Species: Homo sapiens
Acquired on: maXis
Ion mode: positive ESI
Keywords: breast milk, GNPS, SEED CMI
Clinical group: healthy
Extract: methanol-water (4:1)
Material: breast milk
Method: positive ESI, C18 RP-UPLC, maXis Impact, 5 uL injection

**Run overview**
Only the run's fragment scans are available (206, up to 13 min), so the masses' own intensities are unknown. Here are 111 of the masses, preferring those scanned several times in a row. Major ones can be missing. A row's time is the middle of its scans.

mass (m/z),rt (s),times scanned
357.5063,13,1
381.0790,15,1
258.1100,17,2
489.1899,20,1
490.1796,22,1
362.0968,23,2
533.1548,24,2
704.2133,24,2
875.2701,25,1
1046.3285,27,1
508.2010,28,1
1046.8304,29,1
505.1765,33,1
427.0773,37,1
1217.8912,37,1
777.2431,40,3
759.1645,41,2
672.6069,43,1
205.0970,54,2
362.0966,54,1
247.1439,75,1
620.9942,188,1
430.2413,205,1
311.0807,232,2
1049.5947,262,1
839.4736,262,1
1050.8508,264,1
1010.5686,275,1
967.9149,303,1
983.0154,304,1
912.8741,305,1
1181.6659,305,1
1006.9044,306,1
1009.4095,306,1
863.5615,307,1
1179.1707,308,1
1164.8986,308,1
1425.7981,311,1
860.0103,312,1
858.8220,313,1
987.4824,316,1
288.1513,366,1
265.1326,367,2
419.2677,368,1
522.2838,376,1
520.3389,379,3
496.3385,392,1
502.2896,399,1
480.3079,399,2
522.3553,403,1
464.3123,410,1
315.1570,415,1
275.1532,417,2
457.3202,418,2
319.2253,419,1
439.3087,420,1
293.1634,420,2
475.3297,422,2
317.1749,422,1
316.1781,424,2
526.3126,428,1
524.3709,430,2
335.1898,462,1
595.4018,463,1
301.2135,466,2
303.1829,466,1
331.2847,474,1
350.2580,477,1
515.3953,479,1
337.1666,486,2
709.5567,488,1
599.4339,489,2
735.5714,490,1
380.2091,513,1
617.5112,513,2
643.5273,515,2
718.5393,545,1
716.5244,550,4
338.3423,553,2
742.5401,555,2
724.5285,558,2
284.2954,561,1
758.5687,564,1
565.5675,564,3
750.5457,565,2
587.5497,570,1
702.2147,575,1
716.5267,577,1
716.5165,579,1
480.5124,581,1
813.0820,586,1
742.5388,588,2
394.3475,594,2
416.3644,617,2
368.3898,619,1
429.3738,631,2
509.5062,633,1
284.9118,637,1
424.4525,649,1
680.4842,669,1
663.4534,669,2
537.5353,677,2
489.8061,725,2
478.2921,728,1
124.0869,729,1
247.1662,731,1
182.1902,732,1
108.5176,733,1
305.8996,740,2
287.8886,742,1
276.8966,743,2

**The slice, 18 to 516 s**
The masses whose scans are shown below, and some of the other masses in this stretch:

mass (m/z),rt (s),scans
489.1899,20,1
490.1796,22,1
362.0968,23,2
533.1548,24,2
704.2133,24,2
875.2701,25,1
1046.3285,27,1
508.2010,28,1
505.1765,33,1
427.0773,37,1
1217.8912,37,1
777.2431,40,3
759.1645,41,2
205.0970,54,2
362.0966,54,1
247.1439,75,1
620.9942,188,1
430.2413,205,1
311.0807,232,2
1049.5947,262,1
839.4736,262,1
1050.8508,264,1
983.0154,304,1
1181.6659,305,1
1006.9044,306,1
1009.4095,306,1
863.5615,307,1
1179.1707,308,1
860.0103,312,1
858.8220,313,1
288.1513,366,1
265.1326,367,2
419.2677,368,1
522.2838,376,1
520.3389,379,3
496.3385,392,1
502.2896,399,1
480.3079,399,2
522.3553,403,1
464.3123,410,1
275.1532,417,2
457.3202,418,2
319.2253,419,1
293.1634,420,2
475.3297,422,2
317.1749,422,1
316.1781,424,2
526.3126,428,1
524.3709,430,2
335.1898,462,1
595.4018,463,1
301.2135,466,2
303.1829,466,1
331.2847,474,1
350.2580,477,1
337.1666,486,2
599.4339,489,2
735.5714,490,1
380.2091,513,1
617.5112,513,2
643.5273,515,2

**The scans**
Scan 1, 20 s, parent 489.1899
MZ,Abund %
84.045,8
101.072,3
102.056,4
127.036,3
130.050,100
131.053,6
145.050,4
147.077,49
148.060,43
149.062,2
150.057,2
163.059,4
By mass alone: 130.050 C5H8NO3+, 84.045 C4H6NO+. No confident formula. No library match.

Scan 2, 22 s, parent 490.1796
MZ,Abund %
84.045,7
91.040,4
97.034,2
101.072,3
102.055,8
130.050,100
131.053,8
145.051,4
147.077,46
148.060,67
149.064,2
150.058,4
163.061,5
Likely magnesium adduct ion: MgC17H30N4O11+. Estimated probability 0.56.

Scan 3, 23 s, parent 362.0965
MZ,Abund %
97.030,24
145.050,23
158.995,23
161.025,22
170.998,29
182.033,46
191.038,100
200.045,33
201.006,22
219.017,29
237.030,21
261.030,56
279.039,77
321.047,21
Mass differences fit C6H10O5 to 200.045, C6H12O6 to 182.033. No confident formula. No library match.

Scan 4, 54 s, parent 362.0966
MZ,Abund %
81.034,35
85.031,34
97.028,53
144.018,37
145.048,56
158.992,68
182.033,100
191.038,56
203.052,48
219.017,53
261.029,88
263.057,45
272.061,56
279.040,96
Mass differences fit C6H12O6 to 182.033. By mass alone: 97.028 C5H5O2+, 81.034 C5H5O+. No confident formula. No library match.

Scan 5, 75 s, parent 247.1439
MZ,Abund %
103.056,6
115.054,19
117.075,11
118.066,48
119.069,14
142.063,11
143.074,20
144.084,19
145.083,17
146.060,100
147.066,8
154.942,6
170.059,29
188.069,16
Ion formula probably C14H19N2O2+. This scan alone may not settle the call. Estimated probability 0.71.
Annotated peaks: m/z 146.060 C9H8NO+; m/z 143.074 C10H9N+•; m/z 118.066 C8H8N+; m/z 115.054 C9H7+

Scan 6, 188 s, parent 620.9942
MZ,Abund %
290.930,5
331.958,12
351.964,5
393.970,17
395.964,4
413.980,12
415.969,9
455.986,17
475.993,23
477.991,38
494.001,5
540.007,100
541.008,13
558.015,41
Reads as inorganic or metal-containing ion. Estimated probability 0.80.

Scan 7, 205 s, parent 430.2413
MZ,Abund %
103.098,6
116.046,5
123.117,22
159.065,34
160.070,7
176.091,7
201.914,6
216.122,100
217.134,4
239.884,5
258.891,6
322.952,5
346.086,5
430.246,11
Ion formula probably C21H36NO8+. This scan alone may not settle the call.

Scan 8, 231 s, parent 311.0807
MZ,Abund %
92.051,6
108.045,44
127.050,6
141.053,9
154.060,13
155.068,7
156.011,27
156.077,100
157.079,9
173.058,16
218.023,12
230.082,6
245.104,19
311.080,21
Likely Sulfadimethoxine, COc1cc(NS(=O)(=O)c2ccc(N)cc2)nc(OC)n1 (C12H14N4O4S, [M+H]+). Estimated probability 0.78. Likely class: Benzene and substituted derivatives.
Structure candidates for C12H14N4O4S [M+H]+, most likely first: Sulfadimethoxine, COc1cc(NS(=O)(=O)c2ccc(N)cc2)nc(OC)n1 0.78; sulphamoprine, COc1cc(OC)nc(NS(=O)(=O)c2ccc(N)cc2)n1 0.09; Sulfadoxine, COc1ncnc(NS(=O)(=O)c2ccc(N)cc2)c1OC 0.05; none of these 0.08
Annotated peaks: m/z 311.080 precursor; m/z 245.104 C12H13N4O2+; m/z 218.023 C6H8N3O4S+ (piece *S(=O)(=O)Nc1cc(OC)nc(OC)n1); m/z 173.058 C9H7N3O+•; m/z 156.077 C6H10N3O2+ (piece *Nc1cc(OC)nc(OC)n1); m/z 156.011 C6H6NO2S+ (piece *S(=O)(=O)c1ccc(N)cc1); m/z 127.050 C5H7N2O2+; m/z 108.045 C6H6NO+

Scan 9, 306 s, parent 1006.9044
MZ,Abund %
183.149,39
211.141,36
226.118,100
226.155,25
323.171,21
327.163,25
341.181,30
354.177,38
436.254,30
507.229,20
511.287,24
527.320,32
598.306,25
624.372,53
No confident formula. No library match.

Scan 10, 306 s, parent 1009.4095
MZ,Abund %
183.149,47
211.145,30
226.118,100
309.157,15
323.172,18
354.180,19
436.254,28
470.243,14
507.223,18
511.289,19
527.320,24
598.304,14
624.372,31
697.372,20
No confident formula. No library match.

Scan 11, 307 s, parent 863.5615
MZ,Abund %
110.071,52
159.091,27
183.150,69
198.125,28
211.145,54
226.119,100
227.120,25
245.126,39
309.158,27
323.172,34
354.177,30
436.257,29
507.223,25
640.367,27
By mass alone: 110.071 C5H8N3+. Possible markers: 110.071 (histidine immonium). No confident formula. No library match.

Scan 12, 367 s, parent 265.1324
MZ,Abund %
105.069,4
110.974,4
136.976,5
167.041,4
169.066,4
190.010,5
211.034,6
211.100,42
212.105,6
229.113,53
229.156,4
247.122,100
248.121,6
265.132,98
Ion formula probably C17H17N2O+. This scan alone may not settle the call. Estimated probability 0.75.
Annotated peaks: m/z 265.132 precursor; m/z 247.122 C17H15N2+; m/z 211.100 C14H13NO+•; m/z 105.069 C8H9+

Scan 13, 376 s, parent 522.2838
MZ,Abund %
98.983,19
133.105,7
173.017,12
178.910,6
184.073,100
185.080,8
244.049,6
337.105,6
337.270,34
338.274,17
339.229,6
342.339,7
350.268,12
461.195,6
Probably LPS 18:2, C24H44NO9P, as [M+H]+. This scan alone may not settle the call. Estimated probability 0.71.
Annotated peaks: m/z 350.268 C21H36NO3+; m/z 339.229 C16H36O5P+; m/z 337.105 C13H22O8P+; m/z 185.080 C9H13O4+; m/z 184.073 C5H15NO4P+; m/z 98.983 H4O4P+

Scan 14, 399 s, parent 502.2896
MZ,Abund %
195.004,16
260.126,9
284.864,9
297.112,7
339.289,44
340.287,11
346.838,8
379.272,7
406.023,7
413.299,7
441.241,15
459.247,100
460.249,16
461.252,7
Probably LPE 18:1, C23H46NO7P, as [M+Na]+. Estimated probability 0.76.
Annotated peaks: m/z 459.247 C21H41NaO7P+; m/z 339.289 C21H39O3+

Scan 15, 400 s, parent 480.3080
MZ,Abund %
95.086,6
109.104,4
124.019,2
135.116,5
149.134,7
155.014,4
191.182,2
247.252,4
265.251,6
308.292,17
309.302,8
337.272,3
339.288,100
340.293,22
Elutes with scan 14, and together they fit one molecule, C23H46NO7P, as [M+Na]+ there and [M+H]+ here. LPE 18:1, C23H46NO7P, [M+H]+; lysophosphatidylethanolamine by its class-specific fragments.
Annotated peaks: m/z 339.288 C21H39O3+; m/z 265.251 C18H33O+; m/z 135.116 C10H15+; m/z 95.086 C7H11+

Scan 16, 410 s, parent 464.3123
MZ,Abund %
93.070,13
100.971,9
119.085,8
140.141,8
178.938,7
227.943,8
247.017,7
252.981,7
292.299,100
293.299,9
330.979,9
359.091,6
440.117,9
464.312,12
Probably LPE O-18:2, C23H46NO6P, as [M+H]+. Estimated probability 0.73.
Annotated peaks: m/z 464.312 precursor; m/z 292.299 C20H38N+; m/z 119.085 C9H11+; m/z 93.070 C7H9+

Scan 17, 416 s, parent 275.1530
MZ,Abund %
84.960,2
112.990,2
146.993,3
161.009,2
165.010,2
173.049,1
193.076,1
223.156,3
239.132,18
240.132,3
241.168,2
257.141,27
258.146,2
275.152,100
Mass differences fit H2O to 257.141, 2 H2O to 239.132. No confident formula. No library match.

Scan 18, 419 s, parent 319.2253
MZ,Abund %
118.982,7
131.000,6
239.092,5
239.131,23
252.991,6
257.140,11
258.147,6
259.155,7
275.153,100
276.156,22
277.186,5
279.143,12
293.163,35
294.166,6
Ion formula probably C18H32NaO3+. This ion alone may not settle the call. Some main peaks are unassigned, so the spectrum may be mixed.

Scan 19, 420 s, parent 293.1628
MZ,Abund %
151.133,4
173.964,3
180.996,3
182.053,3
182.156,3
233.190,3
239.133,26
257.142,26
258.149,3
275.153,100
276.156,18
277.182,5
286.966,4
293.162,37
Mass differences fit H2O to 275.153, 2 H2O to 257.142. No confident formula. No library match.

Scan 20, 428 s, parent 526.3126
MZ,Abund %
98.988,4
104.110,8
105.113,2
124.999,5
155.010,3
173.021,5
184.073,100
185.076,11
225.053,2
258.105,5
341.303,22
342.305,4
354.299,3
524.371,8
Probably LPS 18:0, C24H48NO9P, as [M+H]+. Estimated probability 0.75.
Annotated peaks: m/z 341.303 C21H41O3+; m/z 184.073 C5H15NO4P+; m/z 173.021 C3H10O6P+; m/z 124.999 C2H6O4P+

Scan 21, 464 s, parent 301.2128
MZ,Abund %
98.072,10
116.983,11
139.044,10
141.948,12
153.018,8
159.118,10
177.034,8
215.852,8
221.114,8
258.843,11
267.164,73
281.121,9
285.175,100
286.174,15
Ion formula probably C18H30NaO2+. This scan alone may not settle the call. Some main peaks are unassigned, so the spectrum may be mixed.

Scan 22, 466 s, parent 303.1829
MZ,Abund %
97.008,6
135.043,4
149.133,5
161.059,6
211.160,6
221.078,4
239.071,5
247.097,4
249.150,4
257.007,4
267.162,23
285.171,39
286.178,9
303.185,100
Mass differences fit 2 H2O to 267.162. By mass alone: 149.133 C11H17+. No confident formula. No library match.

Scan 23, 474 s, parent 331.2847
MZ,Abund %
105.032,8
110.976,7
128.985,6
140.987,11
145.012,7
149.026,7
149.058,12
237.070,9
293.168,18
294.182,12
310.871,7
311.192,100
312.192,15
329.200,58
Composition C19H39O4+; not identified further. This scan alone may not settle the call. Some main peaks are unassigned, so the spectrum may be mixed.

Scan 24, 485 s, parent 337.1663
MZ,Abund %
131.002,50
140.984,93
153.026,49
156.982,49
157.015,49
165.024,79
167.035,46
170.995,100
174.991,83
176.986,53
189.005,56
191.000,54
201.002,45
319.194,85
Reads as metal adduct ion. This scan alone may not settle the call. Estimated probability 0.58.

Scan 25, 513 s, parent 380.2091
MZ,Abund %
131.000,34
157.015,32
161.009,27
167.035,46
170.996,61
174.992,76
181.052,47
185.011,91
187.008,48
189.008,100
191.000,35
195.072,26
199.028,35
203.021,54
Reads as metal adduct ion. Estimated probability 0.60.

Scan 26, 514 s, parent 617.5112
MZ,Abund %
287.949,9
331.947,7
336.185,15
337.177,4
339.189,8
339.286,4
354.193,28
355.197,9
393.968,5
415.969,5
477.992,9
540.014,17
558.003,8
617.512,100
Ion formula probably C37H70NaO5+. This scan alone may not settle the call.

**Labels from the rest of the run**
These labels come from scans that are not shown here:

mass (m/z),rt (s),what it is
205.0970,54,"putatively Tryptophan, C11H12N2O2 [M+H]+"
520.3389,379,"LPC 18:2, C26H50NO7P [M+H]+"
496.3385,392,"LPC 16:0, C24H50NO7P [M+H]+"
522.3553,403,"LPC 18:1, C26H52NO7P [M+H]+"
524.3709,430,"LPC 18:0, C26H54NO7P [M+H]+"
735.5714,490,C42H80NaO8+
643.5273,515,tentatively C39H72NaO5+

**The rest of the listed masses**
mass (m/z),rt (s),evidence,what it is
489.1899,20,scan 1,not assigned
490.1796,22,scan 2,probably a magnesium adduct ion
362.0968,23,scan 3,not assigned
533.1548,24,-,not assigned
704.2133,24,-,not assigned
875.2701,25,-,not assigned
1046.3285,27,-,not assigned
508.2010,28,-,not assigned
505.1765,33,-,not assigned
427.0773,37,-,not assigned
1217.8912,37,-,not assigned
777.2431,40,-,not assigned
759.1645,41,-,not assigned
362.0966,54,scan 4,not assigned
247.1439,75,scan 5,tentatively C14H19N2O2+
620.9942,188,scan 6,probably an inorganic or metal-containing ion
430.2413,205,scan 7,tentatively C21H36NO8+
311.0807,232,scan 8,"likely Sulfadimethoxine, C12H14N4O4S [M+H]+, often an added standard"
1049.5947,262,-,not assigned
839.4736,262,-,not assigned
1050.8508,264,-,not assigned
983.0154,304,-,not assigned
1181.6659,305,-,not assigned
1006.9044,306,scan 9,not assigned
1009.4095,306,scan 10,not assigned
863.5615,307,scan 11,not assigned
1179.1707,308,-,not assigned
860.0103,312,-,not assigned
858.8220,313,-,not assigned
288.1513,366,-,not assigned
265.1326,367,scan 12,tentatively C17H17N2O+
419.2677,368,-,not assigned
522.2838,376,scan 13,"likely LPS 18:2, C24H44NO9P [M+H]+"
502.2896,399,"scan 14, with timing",probably [M+Na]+ of the molecule that gives 480.3079 (LPE 18:1)
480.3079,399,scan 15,"LPE 18:1, C23H46NO7P [M+H]+"
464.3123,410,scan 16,"likely LPE O-18:2, C23H46NO6P [M+H]+"
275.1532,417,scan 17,not assigned
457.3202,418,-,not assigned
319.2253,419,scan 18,tentatively C18H32NaO3+ (the spectrum may be mixed)
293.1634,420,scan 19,not assigned
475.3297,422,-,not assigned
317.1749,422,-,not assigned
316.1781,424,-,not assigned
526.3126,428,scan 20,"likely LPS 18:0, C24H48NO9P [M+H]+"
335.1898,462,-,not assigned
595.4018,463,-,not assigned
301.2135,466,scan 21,tentatively C18H30NaO2+ (the spectrum may be mixed)
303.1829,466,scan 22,not assigned
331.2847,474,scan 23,probably C19H39O4+ (the spectrum may be mixed)
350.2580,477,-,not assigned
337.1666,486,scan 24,probably a metal adduct ion
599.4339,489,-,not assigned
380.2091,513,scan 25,probably a metal adduct ion
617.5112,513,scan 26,tentatively C37H70NaO5+

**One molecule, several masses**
- At 399 s, 2 masses probably come from one molecule, LPE 18:1 (C23H46NO7P): 480.3079 [M+H]+ and 502.2896 [M+Na]+.